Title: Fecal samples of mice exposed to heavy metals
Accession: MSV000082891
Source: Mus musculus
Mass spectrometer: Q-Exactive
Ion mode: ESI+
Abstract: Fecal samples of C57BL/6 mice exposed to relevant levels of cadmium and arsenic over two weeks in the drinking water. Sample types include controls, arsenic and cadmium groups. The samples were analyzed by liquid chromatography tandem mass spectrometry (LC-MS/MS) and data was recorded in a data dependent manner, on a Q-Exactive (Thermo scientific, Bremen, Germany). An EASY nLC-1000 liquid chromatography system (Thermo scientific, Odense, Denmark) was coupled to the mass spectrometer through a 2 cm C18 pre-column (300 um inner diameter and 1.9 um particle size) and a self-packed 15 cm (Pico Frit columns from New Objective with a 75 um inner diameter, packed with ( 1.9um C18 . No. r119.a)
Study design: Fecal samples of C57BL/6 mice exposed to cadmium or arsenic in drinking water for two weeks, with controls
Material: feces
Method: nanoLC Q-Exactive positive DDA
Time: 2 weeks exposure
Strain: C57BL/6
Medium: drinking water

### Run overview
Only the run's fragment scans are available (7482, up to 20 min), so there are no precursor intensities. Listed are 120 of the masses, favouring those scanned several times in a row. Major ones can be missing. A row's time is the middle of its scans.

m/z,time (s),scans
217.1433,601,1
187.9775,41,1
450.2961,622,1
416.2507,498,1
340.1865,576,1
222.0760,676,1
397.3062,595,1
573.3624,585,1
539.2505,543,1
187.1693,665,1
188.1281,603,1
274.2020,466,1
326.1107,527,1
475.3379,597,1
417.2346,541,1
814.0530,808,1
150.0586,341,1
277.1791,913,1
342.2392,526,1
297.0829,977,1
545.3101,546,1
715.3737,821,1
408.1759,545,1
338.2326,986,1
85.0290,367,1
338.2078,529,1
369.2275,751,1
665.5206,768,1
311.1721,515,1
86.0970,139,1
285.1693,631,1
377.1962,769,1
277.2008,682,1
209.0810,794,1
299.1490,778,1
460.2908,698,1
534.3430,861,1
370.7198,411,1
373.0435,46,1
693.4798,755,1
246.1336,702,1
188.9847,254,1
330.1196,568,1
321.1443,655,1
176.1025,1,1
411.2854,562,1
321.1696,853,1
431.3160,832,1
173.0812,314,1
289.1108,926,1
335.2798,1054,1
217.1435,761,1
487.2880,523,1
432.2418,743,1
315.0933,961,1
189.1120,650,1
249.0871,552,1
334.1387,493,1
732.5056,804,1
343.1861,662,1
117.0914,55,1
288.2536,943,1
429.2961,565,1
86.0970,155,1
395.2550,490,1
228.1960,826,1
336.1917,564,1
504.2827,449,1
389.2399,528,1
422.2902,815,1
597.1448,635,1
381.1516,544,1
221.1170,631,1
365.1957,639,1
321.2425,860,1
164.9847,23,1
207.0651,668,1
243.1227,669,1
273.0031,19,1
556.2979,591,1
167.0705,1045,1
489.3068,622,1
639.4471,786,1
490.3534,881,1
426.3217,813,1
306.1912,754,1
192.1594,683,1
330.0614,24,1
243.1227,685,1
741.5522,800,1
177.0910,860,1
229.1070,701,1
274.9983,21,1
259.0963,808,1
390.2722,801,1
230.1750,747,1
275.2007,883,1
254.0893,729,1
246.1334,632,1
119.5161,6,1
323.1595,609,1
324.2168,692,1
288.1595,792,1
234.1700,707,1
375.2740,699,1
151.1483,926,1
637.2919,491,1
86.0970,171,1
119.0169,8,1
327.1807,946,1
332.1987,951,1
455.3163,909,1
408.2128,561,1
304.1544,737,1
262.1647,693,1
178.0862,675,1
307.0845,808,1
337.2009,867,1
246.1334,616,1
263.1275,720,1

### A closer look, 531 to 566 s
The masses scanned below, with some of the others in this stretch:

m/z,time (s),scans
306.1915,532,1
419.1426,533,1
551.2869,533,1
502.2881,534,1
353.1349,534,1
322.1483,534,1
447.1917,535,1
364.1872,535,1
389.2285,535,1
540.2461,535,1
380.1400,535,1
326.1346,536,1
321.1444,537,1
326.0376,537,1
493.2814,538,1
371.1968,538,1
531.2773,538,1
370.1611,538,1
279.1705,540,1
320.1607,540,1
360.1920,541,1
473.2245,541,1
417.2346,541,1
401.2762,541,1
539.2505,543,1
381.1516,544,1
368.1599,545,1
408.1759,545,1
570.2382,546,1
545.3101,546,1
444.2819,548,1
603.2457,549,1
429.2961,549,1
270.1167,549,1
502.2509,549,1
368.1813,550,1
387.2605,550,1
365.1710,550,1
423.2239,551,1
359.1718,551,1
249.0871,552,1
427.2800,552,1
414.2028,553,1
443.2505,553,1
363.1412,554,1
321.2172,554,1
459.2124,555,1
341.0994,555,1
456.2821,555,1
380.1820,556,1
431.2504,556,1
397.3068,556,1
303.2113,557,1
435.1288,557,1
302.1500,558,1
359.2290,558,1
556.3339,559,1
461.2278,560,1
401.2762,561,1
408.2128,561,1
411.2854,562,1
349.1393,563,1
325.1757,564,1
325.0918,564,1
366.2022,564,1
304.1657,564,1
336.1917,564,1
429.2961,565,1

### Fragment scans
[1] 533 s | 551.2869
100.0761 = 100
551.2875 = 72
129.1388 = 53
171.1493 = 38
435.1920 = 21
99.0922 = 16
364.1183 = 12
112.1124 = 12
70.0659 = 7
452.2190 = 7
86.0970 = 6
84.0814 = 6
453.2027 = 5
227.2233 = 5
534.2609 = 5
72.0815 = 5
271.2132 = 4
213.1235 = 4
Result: Formula candidates: C30H39N4O6+ 0.47. Low-mass fragments fit 129.1388 C7H17N2+, 112.1124 C7H14N+, 99.0922 C5H11N2+, 86.0970 C5H12N+, 84.0814 C5H10N+, 70.0659 C4H8N+.

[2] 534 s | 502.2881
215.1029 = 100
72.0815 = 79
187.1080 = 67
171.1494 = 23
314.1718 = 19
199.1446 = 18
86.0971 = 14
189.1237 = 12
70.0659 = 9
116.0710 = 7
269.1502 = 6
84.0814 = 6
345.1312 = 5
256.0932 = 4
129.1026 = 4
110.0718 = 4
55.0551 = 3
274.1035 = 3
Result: Likely formula C22H39N5O8 ([M+H]+, ion C22H40N5O8+). This scan alone may not settle the call.
Peak assignments:
- 70.0659: C4H8N+
- 72.0815: C4H10N+
- 84.0814: C5H10N+
- 86.0971: C5H12N+
- 116.0710: C5H10NO2+
- 129.1026: C6H13N2O+
- 171.1494: C9H19N2O+
- 187.1080: C8H15N2O3+
- 189.1237: C8H17N2O3+
- 199.1446: C10H19N2O2+
- 215.1029: C9H15N2O4+
- 256.0932: C10H14N3O5+
- 269.1502: C13H21N2O4+
- 314.1718: C14H24N3O5+
- 345.1312: C14H21N2O8+

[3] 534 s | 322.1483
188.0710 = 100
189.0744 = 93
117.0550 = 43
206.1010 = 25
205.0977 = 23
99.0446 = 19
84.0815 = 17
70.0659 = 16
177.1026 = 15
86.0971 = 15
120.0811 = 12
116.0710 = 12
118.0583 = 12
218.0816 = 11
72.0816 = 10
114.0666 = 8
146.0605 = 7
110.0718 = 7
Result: Likely formula C16H20N2O5 ([M+H]+, ion C16H21N2O5+). What was isolated is the M+1 isotope of that ion.

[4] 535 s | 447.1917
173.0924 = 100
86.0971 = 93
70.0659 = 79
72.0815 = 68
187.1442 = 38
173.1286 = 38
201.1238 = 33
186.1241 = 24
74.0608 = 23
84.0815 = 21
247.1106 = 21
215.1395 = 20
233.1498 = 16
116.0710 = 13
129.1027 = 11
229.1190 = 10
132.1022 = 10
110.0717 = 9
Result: Ion formula probably C18H31N4O7S+.
Peak assignments:
- 70.0659: C4H8N+
- 72.0815: C4H10N+
- 74.0608: C3H8NO+
- 84.0815: C5H10N+
- 86.0971: C5H12N+
- 110.0717: C5H8N3+
- 116.0710: C5H10NO2+
- 129.1027: C6H13N2O+
- 132.1022: C6H14NO2+
- 173.0924: C7H13N2O3+
- 173.1286: C8H17N2O2+
- 186.1241: C8H16N3O2+
- 187.1442: C9H19N2O2+
- 201.1238: C9H17N2O3+
- 215.1395: C10H19N2O3+
- 229.1190: C10H17N2O4+
- 233.1498: C10H21N2O4+

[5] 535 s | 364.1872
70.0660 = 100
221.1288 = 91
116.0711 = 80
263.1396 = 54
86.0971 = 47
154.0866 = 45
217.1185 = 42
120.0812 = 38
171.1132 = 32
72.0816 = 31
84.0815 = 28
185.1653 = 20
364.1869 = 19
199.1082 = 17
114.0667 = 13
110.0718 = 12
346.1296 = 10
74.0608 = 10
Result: [M+H]+ of C18H25N3O5; a weak lead is Thr-Phe-Pro, CC(O)C(N)C(=O)NC(Cc1ccccc1)C(=O)N1CCCC1C(=O)O or something close to it. Class: Carboxylic acids and derivatives.
Peak assignments:
- 70.0660: C4H8N+
- 72.0816: C4H10N+
- 74.0608: C3H8NO+
- 84.0815: C5H10N+
- 86.0971: C5H12N+
- 110.0718: C5H8N3+
- 114.0667: C4H8N3O+
- 116.0711: C5H10NO2+
- 120.0812: C8H10N+
- 154.0866: C8H12NO2+
- 171.1132: C8H15N2O2+
- 185.1653: C10H21N2O+
- 199.1082: C9H15N2O3+
- 217.1185: C9H17N2O4+
- 221.1288: C12H17N2O2+
- 263.1396: C14H19N2O3+
- 364.1869: C18H26N3O5+ (precursor)
Chance of each structure for C18H25N3O5 [M+H]+:
- Thr-Phe-Pro, CC(O)C(N)C(=O)NC(Cc1ccccc1)C(=O)N1CCCC1C(=O)O, p=0.41
- Pro-Thr-Phe, CC(O)C(NC(=O)C1CCCN1)C(=O)NC(Cc1ccccc1)C(=O)O, p=0.04
- Phe-Thr-Pro, CC(O)C(NC(=O)C(N)Cc1ccccc1)C(=O)N1CCCC1C(=O)O, p=0.03
- not listed, p=0.52

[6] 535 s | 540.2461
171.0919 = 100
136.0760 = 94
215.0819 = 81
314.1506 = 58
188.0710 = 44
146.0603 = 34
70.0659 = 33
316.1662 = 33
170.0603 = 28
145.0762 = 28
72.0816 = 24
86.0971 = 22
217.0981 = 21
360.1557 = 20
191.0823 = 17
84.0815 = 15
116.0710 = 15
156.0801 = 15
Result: Comes out with scan 2, and the two masses fit one molecule, C22H39N5O8, as [M+H]+ there and [M+K]+ here. From this scan alone: Low-mass fragments fit 171.0919 C11H11N2+, 145.0762 C9H9N2+, 116.0710 C5H10NO2+, 86.0971 C5H12N+, 84.0815 C5H10N+, 72.0816 C4H10N+, 70.0659 C4H8N+. Possible markers: 86.0971 (leucine or isoleucine immonium), 84.0815 (lysine or pipecolate immonium), 70.0659 (proline immonium).

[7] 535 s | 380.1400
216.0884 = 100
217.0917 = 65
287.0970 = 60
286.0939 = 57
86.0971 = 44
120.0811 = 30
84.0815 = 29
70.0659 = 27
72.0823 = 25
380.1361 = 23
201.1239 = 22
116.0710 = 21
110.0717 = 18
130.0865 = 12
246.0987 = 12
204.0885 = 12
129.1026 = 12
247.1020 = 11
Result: Ion formula probably C15H19N6O6+. What was isolated is the M+1 isotope of that ion.

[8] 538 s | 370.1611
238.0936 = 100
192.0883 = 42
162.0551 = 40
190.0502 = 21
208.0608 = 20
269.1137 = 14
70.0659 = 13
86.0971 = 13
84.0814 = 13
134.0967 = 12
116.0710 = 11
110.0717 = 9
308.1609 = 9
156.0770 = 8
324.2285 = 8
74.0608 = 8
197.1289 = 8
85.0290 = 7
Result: Ion formula probably C16H24N3O7+.
Peak assignments:
- 70.0659: C4H8N+
- 74.0608: C3H8NO+
- 84.0814: C5H10N+
- 85.0290: C4H5O2+
- 86.0971: C5H12N+
- 110.0717: C5H8N3+
- 116.0710: C5H10NO2+
- 134.0967: C9H12N+
- 156.0770: C6H10N3O2+
- 162.0551: C9H8NO2+
- 190.0502: C10H8NO3+
- 192.0883: C7H14NO5+
- 197.1289: C10H17N2O2+
- 208.0608: C10H10NO4+
- 238.0936: C8H16NO7+
- 269.1137: C12H17N2O5+
- 308.1609: C15H22N3O4+

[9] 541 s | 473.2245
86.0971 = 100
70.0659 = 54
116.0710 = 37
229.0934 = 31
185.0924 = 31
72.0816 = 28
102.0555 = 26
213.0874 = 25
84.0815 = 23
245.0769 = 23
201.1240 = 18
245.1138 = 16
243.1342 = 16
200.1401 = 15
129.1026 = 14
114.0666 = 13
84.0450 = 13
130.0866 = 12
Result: Ion formula probably C20H33N4O9+.
Peak assignments:
- 70.0659: C4H8N+
- 72.0816: C4H10N+
- 84.0450: C4H6NO+
- 84.0815: C5H10N+
- 86.0971: C5H12N+
- 102.0555: C4H8NO2+
- 114.0666: C4H8N3O+
- 116.0710: C5H10NO2+
- 129.1026: C6H13N2O+
- 130.0866: C6H12NO2+
- 185.0924: C8H13N2O3+
- 200.1401: C9H18N3O2+
- 201.1240: C9H17N2O3+
- 213.0874: C9H13N2O4+
- 243.1342: C11H19N2O4+
- 245.0769: C9H13N2O6+
- 245.1138: C10H17N2O5+

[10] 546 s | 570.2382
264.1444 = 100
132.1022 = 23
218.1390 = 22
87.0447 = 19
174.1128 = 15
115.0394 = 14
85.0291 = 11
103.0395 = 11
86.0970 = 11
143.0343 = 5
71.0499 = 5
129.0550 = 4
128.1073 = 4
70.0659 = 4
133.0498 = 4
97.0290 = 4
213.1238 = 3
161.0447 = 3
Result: Composition C23H40NO15+; not identified further.
Peak assignments:
- 70.0659: C4H8N+
- 71.0499: C4H7O+
- 85.0291: C4H5O2+
- 86.0970: C5H12N+
- 87.0447: C4H7O2+
- 103.0395: C4H7O3+
- 115.0394: C5H7O3+
- 128.1073: C7H14NO+
- 129.0550: C6H9O3+
- 132.1022: C6H14NO2+
- 143.0343: C6H7O4+
- 174.1128: C8H16NO3+
- 218.1390: C10H20NO4+
- 264.1444: C11H22NO6+

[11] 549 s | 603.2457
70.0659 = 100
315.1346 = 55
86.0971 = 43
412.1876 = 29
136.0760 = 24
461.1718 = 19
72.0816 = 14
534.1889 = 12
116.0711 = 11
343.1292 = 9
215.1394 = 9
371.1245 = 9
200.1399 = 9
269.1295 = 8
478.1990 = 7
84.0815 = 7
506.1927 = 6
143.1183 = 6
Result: Likely formula C32H34N4O8 ([M+H]+, ion C32H35N4O8+). Class: Carboxylic acids and derivatives.
Peak assignments:
- 70.0659: C4H8N+
- 72.0816: C4H10N+
- 84.0815: C5H10N+
- 86.0971: C5H12N+
- 116.0711: C5H10NO2+
- 136.0760: C8H10NO+
- 143.1183: C7H15N2O+
- 200.1399: C9H18N3O2+
- 215.1394: C10H19N2O3+
- 269.1295: C16H17N2O2+
- 315.1346: C17H19N2O4+
- 343.1292: C18H19N2O5+
- 371.1245: C19H19N2O6+
- 412.1876: C22H26N3O5+
- 461.1718: C26H25N2O6+
- 478.1990: C26H28N3O6+
- 506.1927: C27H28N3O7+
- 534.1889: C28H28N3O8+

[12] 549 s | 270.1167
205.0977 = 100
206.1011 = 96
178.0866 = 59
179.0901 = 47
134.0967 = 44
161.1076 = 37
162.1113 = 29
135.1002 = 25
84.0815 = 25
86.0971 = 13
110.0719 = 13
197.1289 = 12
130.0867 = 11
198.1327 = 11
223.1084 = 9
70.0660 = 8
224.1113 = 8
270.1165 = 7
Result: Likely formula C12H16N2O5 ([M+H]+, ion C12H17N2O5+). Class: Carboxylic acids and derivatives. What was isolated is the M+1 isotope of that ion.

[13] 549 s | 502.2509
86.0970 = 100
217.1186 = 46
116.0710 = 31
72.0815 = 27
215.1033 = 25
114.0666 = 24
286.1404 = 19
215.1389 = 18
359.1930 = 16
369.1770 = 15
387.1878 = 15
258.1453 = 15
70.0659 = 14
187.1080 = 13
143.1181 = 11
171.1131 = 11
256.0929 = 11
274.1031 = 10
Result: Likely formula C21H35N5O9 ([M+H]+, ion C21H36N5O9+). Class: Polypeptides.
Peak assignments:
- 70.0659: C4H8N+
- 72.0815: C4H10N+
- 86.0970: C5H12N+
- 114.0666: C4H8N3O+
- 116.0710: C5H10NO2+
- 143.1181: C7H15N2O+
- 171.1131: C8H15N2O2+
- 187.1080: C8H15N2O3+
- 215.1033: C9H15N2O4+
- 215.1389: C10H19N2O3+
- 217.1186: C9H17N2O4+
- 256.0929: C10H14N3O5+
- 258.1453: C11H20N3O4+
- 274.1031: C10H16N3O6+
- 286.1404: C12H20N3O5+
- 359.1930: C15H27N4O6+
- 369.1770: C16H25N4O6+
- 387.1878: C16H27N4O7+

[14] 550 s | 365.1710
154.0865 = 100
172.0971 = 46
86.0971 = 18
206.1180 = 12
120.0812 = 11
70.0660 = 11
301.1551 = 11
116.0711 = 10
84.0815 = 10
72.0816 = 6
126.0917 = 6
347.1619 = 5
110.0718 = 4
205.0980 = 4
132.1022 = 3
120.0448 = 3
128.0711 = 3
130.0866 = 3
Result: Likely formula C18H24N2O6 ([M+H]+, ion C18H25N2O6+). Class: Carboxylic acids and derivatives.
Peak assignments:
- 70.0660: C4H8N+
- 72.0816: C4H10N+
- 84.0815: C5H10N+
- 86.0971: C5H12N+
- 116.0711: C5H10NO2+
- 120.0812: C8H10N+
- 126.0917: C7H12NO+
- 154.0865: C8H12NO2+
- 172.0971: C8H14NO3+
- 206.1180: C12H16NO2+
- 301.1551: C17H21N2O3+
- 347.1619: C18H23N2O5+

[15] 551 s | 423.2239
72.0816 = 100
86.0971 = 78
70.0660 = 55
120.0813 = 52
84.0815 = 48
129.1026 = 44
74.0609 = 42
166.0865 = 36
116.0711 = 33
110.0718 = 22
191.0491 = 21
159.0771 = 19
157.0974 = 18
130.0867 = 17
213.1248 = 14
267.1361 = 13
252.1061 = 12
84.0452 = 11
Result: Likely formula C20H30N4O6 ([M+H]+, ion C20H31N4O6+).
Peak assignments:
- 70.0660: C4H8N+
- 72.0816: C4H10N+
- 74.0609: C3H8NO+
- 84.0452: C4H6NO+
- 84.0815: C5H10N+
- 86.0971: C5H12N+
- 110.0718: C5H8N3+
- 116.0711: C5H10NO2+
- 120.0813: C8H10N+
- 129.1026: C6H13N2O+
- 130.0867: C6H12NO2+
- 157.0974: C7H13N2O2+
- 159.0771: C6H11N2O3+
- 166.0865: C9H12NO2+
- 213.1248: C10H17N2O3+
- 267.1361: C13H19N2O4+

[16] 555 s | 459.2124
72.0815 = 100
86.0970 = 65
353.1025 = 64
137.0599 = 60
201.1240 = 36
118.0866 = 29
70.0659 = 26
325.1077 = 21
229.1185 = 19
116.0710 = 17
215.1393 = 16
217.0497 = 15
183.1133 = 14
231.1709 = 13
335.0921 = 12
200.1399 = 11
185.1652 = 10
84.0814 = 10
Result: Low-mass fragments fit 118.0866 C5H12NO2+, 116.0710 C5H10NO2+, 86.0970 C5H12N+, 84.0814 C5H10N+, 72.0815 C4H10N+, 70.0659 C4H8N+. Possible markers: 86.0970 (leucine or isoleucine immonium), 70.0659 (proline immonium).

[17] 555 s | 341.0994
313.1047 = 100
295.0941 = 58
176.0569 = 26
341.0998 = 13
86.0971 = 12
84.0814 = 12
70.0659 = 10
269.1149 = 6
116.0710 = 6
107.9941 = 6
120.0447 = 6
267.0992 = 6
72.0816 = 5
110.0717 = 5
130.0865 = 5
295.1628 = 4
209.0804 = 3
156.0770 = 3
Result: Likely formula C15H12N6O4 ([M+H]+, ion C15H13N6O4+). Class: Pteridines and derivatives.
Peak assignments:
- 110.0717: C5H8N3+
- 120.0447: C7H6NO+
- 176.0569: C7H6N5O+
- 267.0992: C13H11N6O+
- 269.1149: C13H13N6O+
- 295.0941: C14H11N6O2+
- 313.1047: C14H13N6O3+
- 341.0998: C15H13N6O4+ (precursor)
Chance of each structure for C15H12N6O4 [M+H]+:
- Nc1nc2ncc(CN(C=O)c3ccc(C(=O)O)cc3)nc2c(=O)[nH]1, p=0.44
- Nc1nc2ncc(CNc3ccc(C(=O)C(=O)O)cc3)nc2c(=O)[nH]1, p=0.12
- Nc1nc2ncc(CNc3ccc(C(=O)OC=O)cc3)nc2c(=O)[nH]1 (in silico), p=0.03
- not listed, p=0.41

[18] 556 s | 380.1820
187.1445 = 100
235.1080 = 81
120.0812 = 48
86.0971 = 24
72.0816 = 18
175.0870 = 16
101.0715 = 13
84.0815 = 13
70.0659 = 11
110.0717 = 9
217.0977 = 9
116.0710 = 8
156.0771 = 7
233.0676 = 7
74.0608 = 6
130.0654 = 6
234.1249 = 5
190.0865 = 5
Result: [M+H]+ of C18H25N3O6; a weak lead is Asp-Phe-Val, CC(C)C(NC(=O)C(Cc1ccccc1)NC(=O)C(N)CC(=O)O)C(=O)O or something close to it. Class: Polypeptides.
Peak assignments:
- 70.0659: C4H8N+
- 72.0816: C4H10N+
- 74.0608: C3H8NO+
- 84.0815: C5H10N+
- 86.0971: C5H12N+
- 101.0715: C4H9N2O+
- 110.0717: C5H8N3+
- 116.0710: C5H10NO2+
- 120.0812: C8H10N+
- 130.0654: C9H8N+
- 156.0771: C6H10N3O2+
- 175.0870: C10H11N2O+
- 187.1445: C9H19N2O2+
- 190.0865: C11H12NO2+
- 217.0977: C12H13N2O2+
- 234.1249: C12H16N3O2+
- 235.1080: C12H15N2O3+
Chance of each structure for C18H25N3O6 [M+H]+:
- Asp-Phe-Val, CC(C)C(NC(=O)C(Cc1ccccc1)NC(=O)C(N)CC(=O)O)C(=O)O, p=0.40
- not listed, p=0.60

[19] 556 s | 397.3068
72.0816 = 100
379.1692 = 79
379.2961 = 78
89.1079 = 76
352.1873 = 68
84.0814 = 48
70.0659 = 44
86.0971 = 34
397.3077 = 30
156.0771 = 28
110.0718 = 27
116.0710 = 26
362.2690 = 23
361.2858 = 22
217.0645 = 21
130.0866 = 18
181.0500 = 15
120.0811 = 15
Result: Likely formula C22H40N2O4 ([M+H]+, ion C22H41N2O4+).
Peak assignments:
- 70.0659: C4H8N+
- 72.0816: C4H10N+
- 84.0814: C5H10N+
- 86.0971: C5H12N+
- 89.1079: C4H13N2+
- 116.0710: C5H10NO2+
- 120.0811: C8H10N+
- 130.0866: C6H12NO2+
- 181.0500: C9H9O4+
- 361.2858: C22H37N2O2+
- 362.2690: C22H36NO3+
- 379.2961: C22H39N2O3+
- 397.3077: C22H41N2O4+ (precursor)

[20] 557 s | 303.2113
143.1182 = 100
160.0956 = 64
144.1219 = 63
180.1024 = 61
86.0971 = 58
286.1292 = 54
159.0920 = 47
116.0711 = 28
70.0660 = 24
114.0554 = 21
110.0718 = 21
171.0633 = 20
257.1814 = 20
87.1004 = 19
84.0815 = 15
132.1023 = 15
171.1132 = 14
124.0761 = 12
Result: Likely formula C14H27N3O4 ([M+H]+, ion C14H28N3O4+). What was isolated is the M+1 isotope of that ion.

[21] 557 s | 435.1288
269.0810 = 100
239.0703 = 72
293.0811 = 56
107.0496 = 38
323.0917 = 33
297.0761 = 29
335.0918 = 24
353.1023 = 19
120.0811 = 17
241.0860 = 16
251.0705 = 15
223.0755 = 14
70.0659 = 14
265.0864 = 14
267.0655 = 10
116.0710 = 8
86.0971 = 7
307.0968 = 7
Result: Low-mass fragments fit 120.0811 C8H10N+, 116.0710 C5H10NO2+, 86.0971 C5H12N+, 70.0659 C4H8N+. Possible markers: 120.0811 (phenylalanine immonium).

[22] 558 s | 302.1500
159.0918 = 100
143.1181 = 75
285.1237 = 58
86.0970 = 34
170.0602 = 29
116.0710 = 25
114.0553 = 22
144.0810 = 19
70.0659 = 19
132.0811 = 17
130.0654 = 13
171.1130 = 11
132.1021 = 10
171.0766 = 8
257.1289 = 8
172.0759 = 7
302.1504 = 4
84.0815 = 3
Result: [M+H]+ of C16H19N3O3; probably trp-pro, NC(Cc1c[nH]c2ccccc12)C(=O)N1CCCC1C(=O)O or a near isomer. Class: Carboxylic acids and derivatives.
Peak assignments:
- 70.0659: C4H8N+
- 86.0970: C5H12N+
- 114.0553: C5H8NO2+
- 116.0710: C5H10NO2+
- 130.0654: C9H8N+
- 132.0811: C9H10N+
- 132.1021: C6H14NO2+
- 143.1181: C7H15N2O+
- 144.0810: C10H10N+
- 159.0918: C10H11N2+
- 170.0602: C11H8NO+
- 171.0766: C7H11N2O3+
- 171.1130: C8H15N2O2+
- 172.0759: C11H10NO+
- 257.1289: C15H17N2O2+
- 285.1237: C16H17N2O3+
- 302.1504: C16H20N3O3+ (precursor)

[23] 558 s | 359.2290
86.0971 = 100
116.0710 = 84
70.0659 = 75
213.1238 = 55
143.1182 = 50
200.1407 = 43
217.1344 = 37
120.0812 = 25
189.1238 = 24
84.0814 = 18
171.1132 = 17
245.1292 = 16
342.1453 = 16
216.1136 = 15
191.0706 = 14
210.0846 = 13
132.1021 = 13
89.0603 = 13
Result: [M+H]+ of C16H30N4O5; a weak lead is Asn-Leu-Ile, CCC(C)C(NC(=O)C(CC(C)C)NC(=O)C(N)CC(N)=O)C(=O)O or something close to it. Class: Polypeptides.
Peak assignments:
- 70.0659: C4H8N+
- 84.0814: C5H10N+
- 86.0971: C5H12N+
- 89.0603: C4H9O2+
- 116.0710: C5H10NO2+
- 120.0812: C8H10N+
- 132.1021: C6H14NO2+
- 143.1182: C7H15N2O+
- 171.1132: C8H15N2O2+
- 189.1238: C8H17N2O3+
- 191.0706: C11H11O3+
- 200.1407: C9H18N3O2+
- 213.1238: C10H17N2O3+
- 217.1344: C13H17N2O+
- 245.1292: C14H17N2O2+

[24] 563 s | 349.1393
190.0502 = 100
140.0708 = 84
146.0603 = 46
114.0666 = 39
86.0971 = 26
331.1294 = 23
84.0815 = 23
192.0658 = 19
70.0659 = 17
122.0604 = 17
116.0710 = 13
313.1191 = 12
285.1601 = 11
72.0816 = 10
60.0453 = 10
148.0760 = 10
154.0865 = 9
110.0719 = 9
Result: Likely formula C17H20N2O6 ([M+H]+, ion C17H21N2O6+).
Peak assignments:
- 60.0453: C2H6NO+
- 70.0659: C4H8N+
- 72.0816: C4H10N+
- 84.0815: C5H10N+
- 86.0971: C5H12N+
- 122.0604: C7H8NO+
- 140.0708: C7H10NO2+
- 146.0603: C9H8NO+
- 148.0760: C9H10NO+
- 154.0865: C8H12NO2+
- 190.0502: C10H8NO3+
- 192.0658: C10H10NO3+
- 313.1191: C17H17N2O4+
- 331.1294: C17H19N2O5+

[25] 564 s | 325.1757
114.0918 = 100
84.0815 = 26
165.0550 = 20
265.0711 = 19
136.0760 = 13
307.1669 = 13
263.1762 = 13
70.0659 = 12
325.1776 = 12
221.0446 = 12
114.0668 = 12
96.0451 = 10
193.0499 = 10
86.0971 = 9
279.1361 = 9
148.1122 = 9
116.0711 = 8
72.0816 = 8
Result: Ion formula probably C16H25N2O5+.
Peak assignments:
- 70.0659: C4H8N+
- 72.0816: C4H10N+
- 84.0815: C5H10N+
- 86.0971: C5H12N+
- 96.0451: C5H6NO+
- 114.0918: C6H12NO+
- 116.0711: C5H10NO2+
- 136.0760: C8H10NO+
- 148.1122: C10H14N+
- 165.0550: C9H9O3+
- 193.0499: C10H9O4+
- 263.1762: C15H23N2O2+
- 279.1361: C14H19N2O4+
- 307.1669: C16H23N2O4+
- 325.1776: C16H25N2O5+ (precursor)

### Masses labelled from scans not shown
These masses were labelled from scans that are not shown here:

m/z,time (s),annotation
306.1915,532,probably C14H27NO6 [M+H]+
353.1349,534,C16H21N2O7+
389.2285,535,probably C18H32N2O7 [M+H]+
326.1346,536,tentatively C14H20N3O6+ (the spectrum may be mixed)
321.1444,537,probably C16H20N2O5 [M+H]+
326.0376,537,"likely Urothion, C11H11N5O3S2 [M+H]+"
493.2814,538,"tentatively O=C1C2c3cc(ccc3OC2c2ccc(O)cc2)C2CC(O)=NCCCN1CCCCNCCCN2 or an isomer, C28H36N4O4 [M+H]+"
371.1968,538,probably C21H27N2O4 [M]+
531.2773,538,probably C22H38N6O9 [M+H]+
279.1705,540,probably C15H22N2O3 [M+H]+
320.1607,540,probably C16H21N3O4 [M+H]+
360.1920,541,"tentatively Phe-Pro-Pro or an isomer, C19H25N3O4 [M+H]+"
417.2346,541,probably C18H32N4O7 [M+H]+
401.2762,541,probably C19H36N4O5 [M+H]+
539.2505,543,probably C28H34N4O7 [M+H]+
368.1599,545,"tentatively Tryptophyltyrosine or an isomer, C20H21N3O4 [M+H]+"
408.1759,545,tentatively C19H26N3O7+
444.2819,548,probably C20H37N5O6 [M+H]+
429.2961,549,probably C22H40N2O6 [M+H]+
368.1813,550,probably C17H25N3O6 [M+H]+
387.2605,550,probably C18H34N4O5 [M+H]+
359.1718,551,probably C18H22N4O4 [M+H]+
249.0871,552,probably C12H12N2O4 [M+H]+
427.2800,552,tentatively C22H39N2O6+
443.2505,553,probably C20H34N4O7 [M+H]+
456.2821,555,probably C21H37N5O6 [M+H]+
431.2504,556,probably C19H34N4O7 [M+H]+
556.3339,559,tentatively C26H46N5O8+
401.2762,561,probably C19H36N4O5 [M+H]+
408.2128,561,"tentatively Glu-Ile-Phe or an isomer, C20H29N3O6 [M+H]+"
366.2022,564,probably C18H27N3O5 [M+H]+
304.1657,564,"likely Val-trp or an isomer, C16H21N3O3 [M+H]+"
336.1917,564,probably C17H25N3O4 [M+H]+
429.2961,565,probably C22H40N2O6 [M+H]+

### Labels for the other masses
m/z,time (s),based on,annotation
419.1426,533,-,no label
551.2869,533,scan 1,no label
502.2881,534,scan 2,probably C22H39N5O8 [M+H]+
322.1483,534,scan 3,perhaps an isotope peak of C16H21N2O5+
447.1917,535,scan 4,tentatively C18H31N4O7S+
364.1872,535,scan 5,"tentatively Thr-Phe-Pro or an isomer, C18H25N3O5 [M+H]+"
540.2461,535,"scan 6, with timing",probably [M+K]+ of the molecule that gives 502.2881 (C22H39N5O8)
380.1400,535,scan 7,perhaps an isotope peak of C15H19N6O6+
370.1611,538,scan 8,tentatively C16H24N3O7+
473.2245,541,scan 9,tentatively C20H33N4O9+
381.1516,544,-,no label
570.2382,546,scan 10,C23H40NO15+
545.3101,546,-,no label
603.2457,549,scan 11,probably C32H34N4O8 [M+H]+
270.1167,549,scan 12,perhaps an isotope peak of C12H17N2O5+
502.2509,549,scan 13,probably C21H35N5O9 [M+H]+
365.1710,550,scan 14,probably C18H24N2O6 [M+H]+
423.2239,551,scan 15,probably C20H30N4O6 [M+H]+
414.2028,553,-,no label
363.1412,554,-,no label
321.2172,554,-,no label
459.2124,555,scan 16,no label
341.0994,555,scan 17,probably C15H12N6O4 [M+H]+
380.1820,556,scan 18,"tentatively Asp-Phe-Val or an isomer, C18H25N3O6 [M+H]+"
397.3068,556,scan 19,probably C22H40N2O4 [M+H]+
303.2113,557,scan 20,perhaps an isotope peak of C14H28N3O4+
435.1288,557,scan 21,no label
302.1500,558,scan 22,"likely trp-pro or an isomer, C16H19N3O3 [M+H]+"
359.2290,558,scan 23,"tentatively Asn-Leu-Ile or an isomer, C16H30N4O5 [M+H]+"
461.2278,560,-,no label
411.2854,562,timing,probably [M+H-H2O]+ of the molecule that gives 429.2961 (C22H40N2O6)
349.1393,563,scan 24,probably C17H20N2O6 [M+H]+
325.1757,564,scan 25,tentatively C16H25N2O5+
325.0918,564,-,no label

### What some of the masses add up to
- At 534 s, 2 masses probably come from one molecule, C22H39N5O8: 502.2881 [M+H]+ and 540.2461 [M+K]+.
- At 565 s, 2 masses probably come from one molecule, C22H40N2O6: 429.2961 [M+H]+ and 411.2854 [M+H-H2O]+.